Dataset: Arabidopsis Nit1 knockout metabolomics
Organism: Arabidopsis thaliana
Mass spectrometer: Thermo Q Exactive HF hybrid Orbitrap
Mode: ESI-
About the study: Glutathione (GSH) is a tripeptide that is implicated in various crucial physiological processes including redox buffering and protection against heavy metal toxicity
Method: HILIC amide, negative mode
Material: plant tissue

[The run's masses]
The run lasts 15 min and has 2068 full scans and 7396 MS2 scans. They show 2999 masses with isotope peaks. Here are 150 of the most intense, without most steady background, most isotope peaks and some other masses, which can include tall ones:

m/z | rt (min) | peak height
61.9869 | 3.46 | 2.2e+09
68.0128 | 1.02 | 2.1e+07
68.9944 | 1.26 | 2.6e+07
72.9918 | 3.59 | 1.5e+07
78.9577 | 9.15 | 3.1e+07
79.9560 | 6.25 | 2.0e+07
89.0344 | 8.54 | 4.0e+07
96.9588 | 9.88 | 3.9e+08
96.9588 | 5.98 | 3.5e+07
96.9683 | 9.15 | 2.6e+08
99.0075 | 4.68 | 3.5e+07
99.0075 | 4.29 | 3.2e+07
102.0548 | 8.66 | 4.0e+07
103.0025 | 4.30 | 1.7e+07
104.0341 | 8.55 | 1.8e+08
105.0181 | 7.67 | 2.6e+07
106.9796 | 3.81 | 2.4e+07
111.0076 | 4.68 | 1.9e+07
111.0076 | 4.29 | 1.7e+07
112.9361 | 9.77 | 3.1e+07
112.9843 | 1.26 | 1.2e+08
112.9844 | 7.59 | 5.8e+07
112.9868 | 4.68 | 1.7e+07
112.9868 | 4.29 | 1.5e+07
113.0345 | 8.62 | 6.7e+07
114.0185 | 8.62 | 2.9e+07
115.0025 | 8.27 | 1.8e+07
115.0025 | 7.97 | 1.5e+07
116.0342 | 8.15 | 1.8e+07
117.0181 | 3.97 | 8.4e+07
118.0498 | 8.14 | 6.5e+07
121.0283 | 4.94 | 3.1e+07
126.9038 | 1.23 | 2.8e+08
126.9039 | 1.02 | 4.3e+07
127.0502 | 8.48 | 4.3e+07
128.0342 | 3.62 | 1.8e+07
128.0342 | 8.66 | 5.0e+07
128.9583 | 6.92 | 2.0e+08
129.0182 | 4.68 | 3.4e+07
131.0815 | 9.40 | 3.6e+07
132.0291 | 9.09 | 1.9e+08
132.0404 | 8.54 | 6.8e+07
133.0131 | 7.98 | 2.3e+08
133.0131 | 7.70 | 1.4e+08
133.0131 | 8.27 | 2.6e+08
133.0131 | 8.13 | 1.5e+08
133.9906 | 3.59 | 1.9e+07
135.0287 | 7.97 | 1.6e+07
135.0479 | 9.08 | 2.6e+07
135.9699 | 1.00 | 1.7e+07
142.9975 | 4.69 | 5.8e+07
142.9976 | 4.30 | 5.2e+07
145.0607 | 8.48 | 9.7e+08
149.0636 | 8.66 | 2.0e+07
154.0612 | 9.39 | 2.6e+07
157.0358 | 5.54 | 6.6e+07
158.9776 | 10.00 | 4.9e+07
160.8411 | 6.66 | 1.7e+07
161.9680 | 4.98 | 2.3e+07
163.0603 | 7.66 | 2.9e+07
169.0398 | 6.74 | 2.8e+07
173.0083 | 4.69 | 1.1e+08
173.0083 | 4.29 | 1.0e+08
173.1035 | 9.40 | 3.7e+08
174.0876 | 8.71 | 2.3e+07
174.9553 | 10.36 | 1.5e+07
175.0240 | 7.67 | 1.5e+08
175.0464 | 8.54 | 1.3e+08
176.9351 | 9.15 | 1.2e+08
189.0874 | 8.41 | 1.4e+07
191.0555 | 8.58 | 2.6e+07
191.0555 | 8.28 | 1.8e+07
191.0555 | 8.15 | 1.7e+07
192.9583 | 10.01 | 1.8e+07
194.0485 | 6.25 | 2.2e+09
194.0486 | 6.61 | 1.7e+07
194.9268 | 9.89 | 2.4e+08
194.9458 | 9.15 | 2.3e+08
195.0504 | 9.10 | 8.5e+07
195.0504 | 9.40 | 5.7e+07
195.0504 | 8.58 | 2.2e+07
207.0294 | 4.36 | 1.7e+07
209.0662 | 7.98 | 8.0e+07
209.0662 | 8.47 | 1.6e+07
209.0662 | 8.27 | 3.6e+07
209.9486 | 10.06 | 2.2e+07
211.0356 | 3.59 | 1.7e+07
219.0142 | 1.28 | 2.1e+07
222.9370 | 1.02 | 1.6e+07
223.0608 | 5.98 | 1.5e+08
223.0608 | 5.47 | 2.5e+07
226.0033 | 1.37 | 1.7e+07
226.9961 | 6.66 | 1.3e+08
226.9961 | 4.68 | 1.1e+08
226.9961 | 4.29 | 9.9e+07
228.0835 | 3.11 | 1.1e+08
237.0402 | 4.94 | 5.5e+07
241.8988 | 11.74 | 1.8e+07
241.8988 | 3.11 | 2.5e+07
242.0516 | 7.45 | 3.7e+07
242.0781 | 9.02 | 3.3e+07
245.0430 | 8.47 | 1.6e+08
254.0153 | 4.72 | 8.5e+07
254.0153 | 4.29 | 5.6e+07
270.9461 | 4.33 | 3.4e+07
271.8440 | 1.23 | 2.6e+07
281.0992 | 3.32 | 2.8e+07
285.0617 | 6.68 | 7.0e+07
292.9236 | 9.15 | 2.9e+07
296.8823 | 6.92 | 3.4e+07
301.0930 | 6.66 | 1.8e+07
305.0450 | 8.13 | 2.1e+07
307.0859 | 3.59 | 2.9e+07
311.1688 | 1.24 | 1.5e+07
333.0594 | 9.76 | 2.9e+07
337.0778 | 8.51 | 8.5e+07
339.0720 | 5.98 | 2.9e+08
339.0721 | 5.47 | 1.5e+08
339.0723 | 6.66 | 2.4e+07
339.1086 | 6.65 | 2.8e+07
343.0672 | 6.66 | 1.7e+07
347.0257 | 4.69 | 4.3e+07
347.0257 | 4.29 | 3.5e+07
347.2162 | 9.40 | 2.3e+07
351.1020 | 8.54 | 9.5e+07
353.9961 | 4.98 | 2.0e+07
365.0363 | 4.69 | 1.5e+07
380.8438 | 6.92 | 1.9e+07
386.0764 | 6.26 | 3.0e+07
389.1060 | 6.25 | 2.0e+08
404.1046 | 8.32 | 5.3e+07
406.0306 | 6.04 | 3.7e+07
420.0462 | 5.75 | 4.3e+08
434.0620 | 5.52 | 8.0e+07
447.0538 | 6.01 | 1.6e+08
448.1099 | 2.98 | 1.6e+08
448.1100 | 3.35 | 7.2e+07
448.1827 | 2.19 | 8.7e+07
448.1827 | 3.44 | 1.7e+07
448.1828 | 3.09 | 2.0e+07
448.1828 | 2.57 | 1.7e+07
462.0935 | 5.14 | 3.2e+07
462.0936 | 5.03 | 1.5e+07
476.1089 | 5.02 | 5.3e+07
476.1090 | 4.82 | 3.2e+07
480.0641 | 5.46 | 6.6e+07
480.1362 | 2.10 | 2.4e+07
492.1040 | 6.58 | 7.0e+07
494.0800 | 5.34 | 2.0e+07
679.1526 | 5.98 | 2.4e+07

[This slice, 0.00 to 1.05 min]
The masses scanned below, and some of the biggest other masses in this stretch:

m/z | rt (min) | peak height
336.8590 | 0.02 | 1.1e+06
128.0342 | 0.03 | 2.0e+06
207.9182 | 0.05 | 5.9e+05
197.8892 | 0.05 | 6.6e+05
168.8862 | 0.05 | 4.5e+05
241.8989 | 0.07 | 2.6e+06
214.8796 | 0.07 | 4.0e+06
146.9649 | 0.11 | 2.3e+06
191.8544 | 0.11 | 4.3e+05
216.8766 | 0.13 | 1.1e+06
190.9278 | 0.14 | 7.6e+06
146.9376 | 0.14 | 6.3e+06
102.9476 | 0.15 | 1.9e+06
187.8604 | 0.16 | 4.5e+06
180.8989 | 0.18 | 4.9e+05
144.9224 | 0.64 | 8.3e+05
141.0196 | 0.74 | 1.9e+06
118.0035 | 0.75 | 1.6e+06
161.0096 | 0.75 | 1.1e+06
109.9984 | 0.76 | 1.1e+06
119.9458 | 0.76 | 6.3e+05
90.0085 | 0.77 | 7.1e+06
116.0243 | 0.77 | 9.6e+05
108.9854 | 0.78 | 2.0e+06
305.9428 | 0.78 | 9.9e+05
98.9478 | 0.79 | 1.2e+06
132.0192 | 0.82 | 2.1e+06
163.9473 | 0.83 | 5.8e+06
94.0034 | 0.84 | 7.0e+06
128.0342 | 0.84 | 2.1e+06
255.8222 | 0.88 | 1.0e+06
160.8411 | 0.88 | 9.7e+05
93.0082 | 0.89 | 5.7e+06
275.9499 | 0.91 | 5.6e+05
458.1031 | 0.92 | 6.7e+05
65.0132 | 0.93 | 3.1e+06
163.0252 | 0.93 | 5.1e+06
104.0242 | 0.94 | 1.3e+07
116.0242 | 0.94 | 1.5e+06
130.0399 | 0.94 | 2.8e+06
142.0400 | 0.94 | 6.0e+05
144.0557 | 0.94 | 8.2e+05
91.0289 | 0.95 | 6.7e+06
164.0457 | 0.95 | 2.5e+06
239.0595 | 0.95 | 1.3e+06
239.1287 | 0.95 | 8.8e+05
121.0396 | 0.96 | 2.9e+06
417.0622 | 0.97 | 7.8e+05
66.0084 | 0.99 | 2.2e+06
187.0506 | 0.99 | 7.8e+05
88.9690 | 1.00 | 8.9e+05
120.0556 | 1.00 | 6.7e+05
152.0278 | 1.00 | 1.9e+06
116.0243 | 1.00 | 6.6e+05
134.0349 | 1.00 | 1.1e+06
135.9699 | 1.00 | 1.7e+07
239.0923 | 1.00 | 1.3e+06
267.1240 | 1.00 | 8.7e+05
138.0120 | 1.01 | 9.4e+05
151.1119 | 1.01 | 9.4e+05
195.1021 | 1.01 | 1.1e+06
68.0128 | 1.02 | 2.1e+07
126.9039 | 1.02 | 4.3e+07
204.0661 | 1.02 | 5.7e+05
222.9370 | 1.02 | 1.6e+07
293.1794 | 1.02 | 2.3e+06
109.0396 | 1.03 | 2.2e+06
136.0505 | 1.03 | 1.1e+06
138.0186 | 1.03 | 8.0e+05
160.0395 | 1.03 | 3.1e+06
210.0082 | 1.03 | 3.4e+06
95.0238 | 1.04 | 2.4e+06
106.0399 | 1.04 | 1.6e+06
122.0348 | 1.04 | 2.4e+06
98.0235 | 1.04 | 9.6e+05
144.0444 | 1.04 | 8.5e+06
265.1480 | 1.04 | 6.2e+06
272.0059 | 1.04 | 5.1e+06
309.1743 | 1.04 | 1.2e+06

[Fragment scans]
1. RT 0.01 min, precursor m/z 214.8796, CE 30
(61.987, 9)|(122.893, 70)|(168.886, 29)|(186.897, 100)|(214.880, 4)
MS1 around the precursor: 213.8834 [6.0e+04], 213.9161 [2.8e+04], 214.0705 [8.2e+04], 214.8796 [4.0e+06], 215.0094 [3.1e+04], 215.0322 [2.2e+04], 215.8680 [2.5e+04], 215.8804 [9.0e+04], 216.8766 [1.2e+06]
Likely inorganic or metal-containing ion. (p = 0.80)

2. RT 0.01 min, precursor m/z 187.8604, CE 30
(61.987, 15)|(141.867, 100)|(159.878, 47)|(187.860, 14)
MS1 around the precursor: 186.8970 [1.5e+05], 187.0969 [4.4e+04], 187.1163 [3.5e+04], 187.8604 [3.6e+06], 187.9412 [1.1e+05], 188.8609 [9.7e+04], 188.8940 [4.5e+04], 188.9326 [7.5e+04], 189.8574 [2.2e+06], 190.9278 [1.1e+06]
Likely inorganic or metal-containing ion. (p = 0.80)

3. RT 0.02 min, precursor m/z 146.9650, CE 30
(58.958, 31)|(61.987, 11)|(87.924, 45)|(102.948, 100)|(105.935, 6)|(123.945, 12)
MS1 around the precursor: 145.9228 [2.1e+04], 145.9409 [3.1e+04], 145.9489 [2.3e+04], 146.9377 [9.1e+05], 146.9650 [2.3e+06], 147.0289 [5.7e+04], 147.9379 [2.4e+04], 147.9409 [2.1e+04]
Likely inorganic or metal-containing ion. (p = 0.80)

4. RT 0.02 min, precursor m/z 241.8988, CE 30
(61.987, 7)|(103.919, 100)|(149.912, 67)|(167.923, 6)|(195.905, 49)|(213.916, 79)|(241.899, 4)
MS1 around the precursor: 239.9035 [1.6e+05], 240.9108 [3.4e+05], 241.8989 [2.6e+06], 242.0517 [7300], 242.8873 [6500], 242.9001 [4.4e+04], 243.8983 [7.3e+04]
Likely inorganic or metal-containing ion. (p = 0.80)

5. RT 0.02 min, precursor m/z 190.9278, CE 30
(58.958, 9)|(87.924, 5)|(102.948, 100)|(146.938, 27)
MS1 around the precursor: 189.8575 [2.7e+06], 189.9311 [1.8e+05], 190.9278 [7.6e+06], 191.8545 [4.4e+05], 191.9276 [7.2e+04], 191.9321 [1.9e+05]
Likely inorganic or metal-containing ion. (p = 0.80)

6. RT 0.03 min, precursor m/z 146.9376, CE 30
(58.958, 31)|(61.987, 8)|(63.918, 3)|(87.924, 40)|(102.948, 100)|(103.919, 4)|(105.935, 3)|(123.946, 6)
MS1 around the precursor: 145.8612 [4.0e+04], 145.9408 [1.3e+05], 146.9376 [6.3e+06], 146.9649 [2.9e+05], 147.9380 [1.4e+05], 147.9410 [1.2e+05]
Likely inorganic or metal-containing ion. (p = 0.80)

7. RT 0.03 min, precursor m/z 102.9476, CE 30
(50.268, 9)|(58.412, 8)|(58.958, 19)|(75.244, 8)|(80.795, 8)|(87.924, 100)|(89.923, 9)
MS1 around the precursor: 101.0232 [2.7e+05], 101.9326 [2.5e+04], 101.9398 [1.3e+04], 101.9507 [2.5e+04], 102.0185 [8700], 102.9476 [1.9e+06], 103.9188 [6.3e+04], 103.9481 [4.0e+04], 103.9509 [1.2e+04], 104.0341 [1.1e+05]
Likely inorganic or metal-containing ion. This scan alone may not settle the call. (p = 0.77)

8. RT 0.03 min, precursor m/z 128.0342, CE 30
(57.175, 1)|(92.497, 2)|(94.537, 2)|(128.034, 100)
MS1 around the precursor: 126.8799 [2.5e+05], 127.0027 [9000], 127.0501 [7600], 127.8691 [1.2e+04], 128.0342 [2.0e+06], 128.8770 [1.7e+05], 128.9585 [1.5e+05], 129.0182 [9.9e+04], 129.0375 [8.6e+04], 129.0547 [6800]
Best ion formula, uncertain: C5H6NO3-. This scan alone may not settle the call.

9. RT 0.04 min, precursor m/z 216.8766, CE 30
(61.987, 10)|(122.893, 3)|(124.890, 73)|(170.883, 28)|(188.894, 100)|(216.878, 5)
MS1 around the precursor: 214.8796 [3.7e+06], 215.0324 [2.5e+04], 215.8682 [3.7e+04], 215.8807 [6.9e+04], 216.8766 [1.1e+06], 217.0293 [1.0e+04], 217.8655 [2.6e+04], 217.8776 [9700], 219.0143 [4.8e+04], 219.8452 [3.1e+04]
Likely inorganic or metal-containing ion. (p = 0.80)

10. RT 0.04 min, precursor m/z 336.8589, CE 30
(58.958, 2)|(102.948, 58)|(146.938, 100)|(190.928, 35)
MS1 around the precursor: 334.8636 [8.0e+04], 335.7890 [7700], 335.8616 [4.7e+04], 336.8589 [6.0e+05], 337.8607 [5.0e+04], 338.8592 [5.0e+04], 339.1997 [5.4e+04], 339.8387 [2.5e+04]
Likely inorganic or metal-containing ion. (p = 0.80)

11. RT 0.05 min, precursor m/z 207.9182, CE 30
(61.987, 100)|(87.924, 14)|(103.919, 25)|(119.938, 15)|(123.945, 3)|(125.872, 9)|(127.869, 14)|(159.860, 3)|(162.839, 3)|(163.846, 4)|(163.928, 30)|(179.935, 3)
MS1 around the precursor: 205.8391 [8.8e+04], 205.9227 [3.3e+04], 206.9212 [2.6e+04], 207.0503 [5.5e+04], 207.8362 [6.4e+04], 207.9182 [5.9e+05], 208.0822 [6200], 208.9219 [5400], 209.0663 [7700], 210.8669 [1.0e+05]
Likely inorganic or metal-containing ion. (p = 0.80)

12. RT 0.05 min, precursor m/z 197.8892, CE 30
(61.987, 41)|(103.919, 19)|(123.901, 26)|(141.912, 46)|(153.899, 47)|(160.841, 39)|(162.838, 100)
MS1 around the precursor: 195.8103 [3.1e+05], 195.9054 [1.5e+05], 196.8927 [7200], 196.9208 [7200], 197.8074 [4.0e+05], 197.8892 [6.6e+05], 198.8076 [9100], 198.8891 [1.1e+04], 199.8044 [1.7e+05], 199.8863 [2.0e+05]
Likely inorganic or metal-containing ion. (p = 0.80)

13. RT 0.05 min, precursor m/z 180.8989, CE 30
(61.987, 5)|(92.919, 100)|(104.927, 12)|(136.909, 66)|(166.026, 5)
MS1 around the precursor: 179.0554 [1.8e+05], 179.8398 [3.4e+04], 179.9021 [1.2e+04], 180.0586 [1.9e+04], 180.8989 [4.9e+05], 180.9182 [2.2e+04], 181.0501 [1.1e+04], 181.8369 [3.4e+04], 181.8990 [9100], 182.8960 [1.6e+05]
Likely inorganic or metal-containing ion. (p = 0.80)

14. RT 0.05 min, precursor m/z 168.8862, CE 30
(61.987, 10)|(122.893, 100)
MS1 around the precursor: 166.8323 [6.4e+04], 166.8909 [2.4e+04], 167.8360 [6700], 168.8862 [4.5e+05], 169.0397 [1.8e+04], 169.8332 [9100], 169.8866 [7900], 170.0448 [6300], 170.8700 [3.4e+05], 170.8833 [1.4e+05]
Likely inorganic or metal-containing ion. This scan alone may not settle the call. (p = 0.78)

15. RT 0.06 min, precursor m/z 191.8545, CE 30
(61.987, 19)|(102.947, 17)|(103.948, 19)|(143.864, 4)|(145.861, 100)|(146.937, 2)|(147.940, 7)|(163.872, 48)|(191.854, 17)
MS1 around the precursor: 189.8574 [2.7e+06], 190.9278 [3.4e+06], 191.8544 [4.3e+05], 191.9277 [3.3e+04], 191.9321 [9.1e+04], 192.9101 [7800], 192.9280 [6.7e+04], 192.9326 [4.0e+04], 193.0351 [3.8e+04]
Likely inorganic or metal-containing ion. (p = 0.80)

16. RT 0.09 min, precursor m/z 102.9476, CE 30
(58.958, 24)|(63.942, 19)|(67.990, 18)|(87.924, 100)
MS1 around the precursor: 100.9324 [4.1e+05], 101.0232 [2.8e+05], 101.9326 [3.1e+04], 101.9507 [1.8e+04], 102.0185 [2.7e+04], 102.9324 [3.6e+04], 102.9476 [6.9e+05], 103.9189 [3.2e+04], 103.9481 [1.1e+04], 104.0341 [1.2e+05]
Likely inorganic or metal-containing ion. (p = 0.65)

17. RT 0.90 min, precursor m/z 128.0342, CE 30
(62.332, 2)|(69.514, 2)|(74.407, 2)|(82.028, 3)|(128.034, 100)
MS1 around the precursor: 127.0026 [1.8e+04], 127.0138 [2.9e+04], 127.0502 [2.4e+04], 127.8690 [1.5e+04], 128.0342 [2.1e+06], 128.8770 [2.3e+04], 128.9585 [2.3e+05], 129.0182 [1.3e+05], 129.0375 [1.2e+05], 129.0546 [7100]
Best ion formula, uncertain: C5H6NO3-. This scan alone may not settle the call.

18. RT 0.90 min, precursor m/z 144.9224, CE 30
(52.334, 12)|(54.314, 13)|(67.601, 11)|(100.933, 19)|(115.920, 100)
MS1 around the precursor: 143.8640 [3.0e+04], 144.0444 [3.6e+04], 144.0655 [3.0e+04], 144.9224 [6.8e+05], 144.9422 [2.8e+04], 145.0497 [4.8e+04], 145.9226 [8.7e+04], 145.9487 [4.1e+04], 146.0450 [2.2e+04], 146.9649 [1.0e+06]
Likely inorganic or metal-containing ion. (p = 0.80)

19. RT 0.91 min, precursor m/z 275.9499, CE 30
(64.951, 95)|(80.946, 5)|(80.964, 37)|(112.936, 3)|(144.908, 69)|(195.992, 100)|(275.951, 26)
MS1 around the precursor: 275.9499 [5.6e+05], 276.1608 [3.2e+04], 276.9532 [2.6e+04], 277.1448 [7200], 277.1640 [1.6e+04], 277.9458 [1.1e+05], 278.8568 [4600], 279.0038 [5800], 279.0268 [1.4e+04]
Likely inorganic or metal-containing ion. (p = 0.80)

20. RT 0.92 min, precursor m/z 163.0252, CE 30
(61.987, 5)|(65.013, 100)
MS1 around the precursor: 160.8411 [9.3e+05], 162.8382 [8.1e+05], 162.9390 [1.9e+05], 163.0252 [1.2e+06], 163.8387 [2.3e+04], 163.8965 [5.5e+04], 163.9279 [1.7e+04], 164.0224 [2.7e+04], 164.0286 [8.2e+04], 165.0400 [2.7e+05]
Best ion formula, uncertain: C5H7O6-. This ion alone may not settle the call. Much of the strong signal is not assigned to this ion.

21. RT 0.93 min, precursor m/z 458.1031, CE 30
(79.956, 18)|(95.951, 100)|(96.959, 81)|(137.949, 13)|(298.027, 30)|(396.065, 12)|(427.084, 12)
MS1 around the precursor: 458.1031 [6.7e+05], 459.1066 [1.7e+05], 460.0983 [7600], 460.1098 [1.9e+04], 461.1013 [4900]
Ranked ion formulas (unconfirmed): C21H20N3O7S- 0.21.

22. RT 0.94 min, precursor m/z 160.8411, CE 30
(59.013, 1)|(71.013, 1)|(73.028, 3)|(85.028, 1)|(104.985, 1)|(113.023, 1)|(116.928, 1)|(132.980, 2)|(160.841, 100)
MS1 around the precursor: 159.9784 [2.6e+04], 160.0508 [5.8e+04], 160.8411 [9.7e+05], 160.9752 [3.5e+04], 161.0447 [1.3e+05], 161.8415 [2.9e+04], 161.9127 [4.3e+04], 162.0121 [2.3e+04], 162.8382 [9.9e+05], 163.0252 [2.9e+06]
Likely inorganic or metal-containing ion. This scan alone may not settle the call. (p = 0.68)

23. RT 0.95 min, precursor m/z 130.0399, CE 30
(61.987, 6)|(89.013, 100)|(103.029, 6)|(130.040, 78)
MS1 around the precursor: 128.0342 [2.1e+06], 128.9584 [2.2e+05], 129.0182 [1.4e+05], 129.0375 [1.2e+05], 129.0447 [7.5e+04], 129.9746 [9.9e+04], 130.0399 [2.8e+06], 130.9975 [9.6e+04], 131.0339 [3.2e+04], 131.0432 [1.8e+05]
Ion C7H4N3-, likely [M-H]- of C7H5N3; structure open. (p = 0.86)

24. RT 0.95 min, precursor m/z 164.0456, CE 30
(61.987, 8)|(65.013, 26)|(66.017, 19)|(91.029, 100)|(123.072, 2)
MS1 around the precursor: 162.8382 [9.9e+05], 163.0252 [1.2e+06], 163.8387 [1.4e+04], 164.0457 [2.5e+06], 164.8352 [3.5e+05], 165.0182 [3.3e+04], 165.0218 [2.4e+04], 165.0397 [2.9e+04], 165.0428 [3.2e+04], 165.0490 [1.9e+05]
Best ion formula, uncertain: C7H6N3O2-. This ion alone may not settle the call. (p = 0.81).
Peak assignments:
  91.029 = C5H3N2- loss of C2H3NO2
  65.013 = C3HN2- loss of C4H5NO2

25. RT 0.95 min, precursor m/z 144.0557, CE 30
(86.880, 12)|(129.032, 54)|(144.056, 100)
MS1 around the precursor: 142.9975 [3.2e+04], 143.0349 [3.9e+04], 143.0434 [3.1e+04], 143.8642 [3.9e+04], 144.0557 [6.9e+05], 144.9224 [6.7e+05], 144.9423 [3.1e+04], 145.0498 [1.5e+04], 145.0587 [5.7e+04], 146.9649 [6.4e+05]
Ion C8H6N3-, likely [M-H]- of C8H7N3; structure open. This scan alone may not settle the call. (p = 0.78)

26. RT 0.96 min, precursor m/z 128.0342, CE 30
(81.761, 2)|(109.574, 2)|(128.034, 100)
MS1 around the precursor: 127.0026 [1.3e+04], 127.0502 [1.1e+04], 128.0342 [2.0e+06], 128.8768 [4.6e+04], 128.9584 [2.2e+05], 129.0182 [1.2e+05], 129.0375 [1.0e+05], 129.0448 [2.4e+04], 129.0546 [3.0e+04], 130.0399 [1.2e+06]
Best ion formula, uncertain: C5H6NO3-. This scan alone may not settle the call.

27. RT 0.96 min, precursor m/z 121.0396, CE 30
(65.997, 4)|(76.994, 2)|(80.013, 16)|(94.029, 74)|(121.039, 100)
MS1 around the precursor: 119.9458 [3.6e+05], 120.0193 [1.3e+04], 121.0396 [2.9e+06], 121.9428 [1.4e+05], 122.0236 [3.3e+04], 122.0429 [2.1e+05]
Ion C6H5N2O-, likely [M-H]- of C6H6N2O; structure open. (p = 0.87).
Peak assignments:
  121.039 = C6H5N2O- precursor
  94.029 = C5H4NO- loss of HCN
  80.013 = C4H2NO- loss of C2H3N
  65.997 = C3NO- loss of C3H5N

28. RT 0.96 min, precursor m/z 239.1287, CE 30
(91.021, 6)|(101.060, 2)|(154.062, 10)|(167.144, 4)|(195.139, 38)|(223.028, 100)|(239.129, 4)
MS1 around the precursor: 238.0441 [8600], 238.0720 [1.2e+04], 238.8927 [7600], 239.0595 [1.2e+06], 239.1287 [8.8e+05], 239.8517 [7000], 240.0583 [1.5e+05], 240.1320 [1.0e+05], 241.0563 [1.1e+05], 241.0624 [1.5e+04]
Ion C13H19O4-, likely [M-H]- of C13H20O4; structure open. Much of the strong signal is not assigned to this ion. The spectrum may be mixed.

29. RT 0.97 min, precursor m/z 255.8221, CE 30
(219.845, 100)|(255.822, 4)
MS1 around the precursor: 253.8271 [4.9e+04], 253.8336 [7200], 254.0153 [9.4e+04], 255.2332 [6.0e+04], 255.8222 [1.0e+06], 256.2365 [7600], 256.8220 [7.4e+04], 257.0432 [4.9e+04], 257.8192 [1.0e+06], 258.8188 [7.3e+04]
Likely inorganic or metal-containing ion. This scan alone may not settle the call. (p = 0.78)

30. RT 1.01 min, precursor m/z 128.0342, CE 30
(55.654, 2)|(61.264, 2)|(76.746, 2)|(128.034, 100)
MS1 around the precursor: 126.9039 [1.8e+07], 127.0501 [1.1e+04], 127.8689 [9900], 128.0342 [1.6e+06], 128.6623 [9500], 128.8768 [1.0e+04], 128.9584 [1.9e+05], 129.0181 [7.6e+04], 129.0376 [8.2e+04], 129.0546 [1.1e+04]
Best ion formula, uncertain: C5H6NO3-. This scan alone may not settle the call.

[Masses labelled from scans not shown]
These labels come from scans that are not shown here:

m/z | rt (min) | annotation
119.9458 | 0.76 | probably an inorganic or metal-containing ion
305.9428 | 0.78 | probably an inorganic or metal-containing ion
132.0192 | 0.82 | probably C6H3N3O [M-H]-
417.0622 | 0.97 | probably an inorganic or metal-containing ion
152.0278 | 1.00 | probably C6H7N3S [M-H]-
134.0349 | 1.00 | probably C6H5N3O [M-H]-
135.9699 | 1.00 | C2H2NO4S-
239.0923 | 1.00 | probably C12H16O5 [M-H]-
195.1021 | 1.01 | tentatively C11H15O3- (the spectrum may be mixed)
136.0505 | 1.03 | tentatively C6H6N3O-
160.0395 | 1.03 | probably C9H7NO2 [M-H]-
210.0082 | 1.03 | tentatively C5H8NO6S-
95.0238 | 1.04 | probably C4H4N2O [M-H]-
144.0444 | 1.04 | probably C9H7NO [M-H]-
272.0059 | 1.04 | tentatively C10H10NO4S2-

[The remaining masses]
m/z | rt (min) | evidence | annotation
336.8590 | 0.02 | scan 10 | probably an inorganic or metal-containing ion
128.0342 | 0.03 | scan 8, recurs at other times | tentatively C5H6NO3- (perhaps background, or a peak's tail)
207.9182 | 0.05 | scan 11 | probably an inorganic or metal-containing ion
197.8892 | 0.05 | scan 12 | probably an inorganic or metal-containing ion
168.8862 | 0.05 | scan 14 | probably an inorganic or metal-containing ion
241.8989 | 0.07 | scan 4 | probably an inorganic or metal-containing ion
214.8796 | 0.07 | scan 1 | probably an inorganic or metal-containing ion
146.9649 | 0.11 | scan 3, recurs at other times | probably an inorganic or metal-containing ion (perhaps background, or a peak's tail)
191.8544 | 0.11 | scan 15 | probably an inorganic or metal-containing ion
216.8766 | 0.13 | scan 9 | probably an inorganic or metal-containing ion
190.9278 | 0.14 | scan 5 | probably an inorganic or metal-containing ion
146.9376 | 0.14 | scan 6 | probably an inorganic or metal-containing ion
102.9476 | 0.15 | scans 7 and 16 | probably an inorganic or metal-containing ion
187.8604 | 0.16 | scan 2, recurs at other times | probably an inorganic or metal-containing ion (perhaps background, or a peak's tail)
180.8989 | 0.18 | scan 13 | probably an inorganic or metal-containing ion
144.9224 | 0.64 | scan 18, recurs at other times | probably an inorganic or metal-containing ion (perhaps background, or a peak's tail)
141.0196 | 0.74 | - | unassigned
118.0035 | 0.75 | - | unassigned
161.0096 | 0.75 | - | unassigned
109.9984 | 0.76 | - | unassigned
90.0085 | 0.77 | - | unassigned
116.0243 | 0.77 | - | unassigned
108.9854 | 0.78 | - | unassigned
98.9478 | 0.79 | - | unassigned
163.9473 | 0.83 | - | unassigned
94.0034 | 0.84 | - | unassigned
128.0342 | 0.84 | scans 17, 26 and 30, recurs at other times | tentatively C5H6NO3- (perhaps background, or a peak's tail)
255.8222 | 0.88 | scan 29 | probably an inorganic or metal-containing ion
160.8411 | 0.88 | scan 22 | probably an inorganic or metal-containing ion
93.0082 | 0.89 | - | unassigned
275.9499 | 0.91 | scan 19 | probably an inorganic or metal-containing ion
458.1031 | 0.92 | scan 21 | unassigned
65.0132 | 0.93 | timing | probably an in-source fragment of the molecule that gives 164.0457 (tentatively C7H6N3O2-)
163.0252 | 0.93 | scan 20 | tentatively C5H7O6- (the spectrum may be mixed)
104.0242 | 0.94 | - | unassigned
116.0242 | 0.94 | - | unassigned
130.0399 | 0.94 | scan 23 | probably C7H5N3 [M-H]-
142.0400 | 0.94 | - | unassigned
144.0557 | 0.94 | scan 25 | probably C8H7N3 [M-H]-
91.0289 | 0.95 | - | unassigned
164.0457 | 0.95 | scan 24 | tentatively C7H6N3O2-
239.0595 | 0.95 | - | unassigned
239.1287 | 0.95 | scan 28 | probably C13H20O4 [M-H]- (the spectrum may be mixed)
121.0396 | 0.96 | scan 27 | probably C6H6N2O [M-H]-
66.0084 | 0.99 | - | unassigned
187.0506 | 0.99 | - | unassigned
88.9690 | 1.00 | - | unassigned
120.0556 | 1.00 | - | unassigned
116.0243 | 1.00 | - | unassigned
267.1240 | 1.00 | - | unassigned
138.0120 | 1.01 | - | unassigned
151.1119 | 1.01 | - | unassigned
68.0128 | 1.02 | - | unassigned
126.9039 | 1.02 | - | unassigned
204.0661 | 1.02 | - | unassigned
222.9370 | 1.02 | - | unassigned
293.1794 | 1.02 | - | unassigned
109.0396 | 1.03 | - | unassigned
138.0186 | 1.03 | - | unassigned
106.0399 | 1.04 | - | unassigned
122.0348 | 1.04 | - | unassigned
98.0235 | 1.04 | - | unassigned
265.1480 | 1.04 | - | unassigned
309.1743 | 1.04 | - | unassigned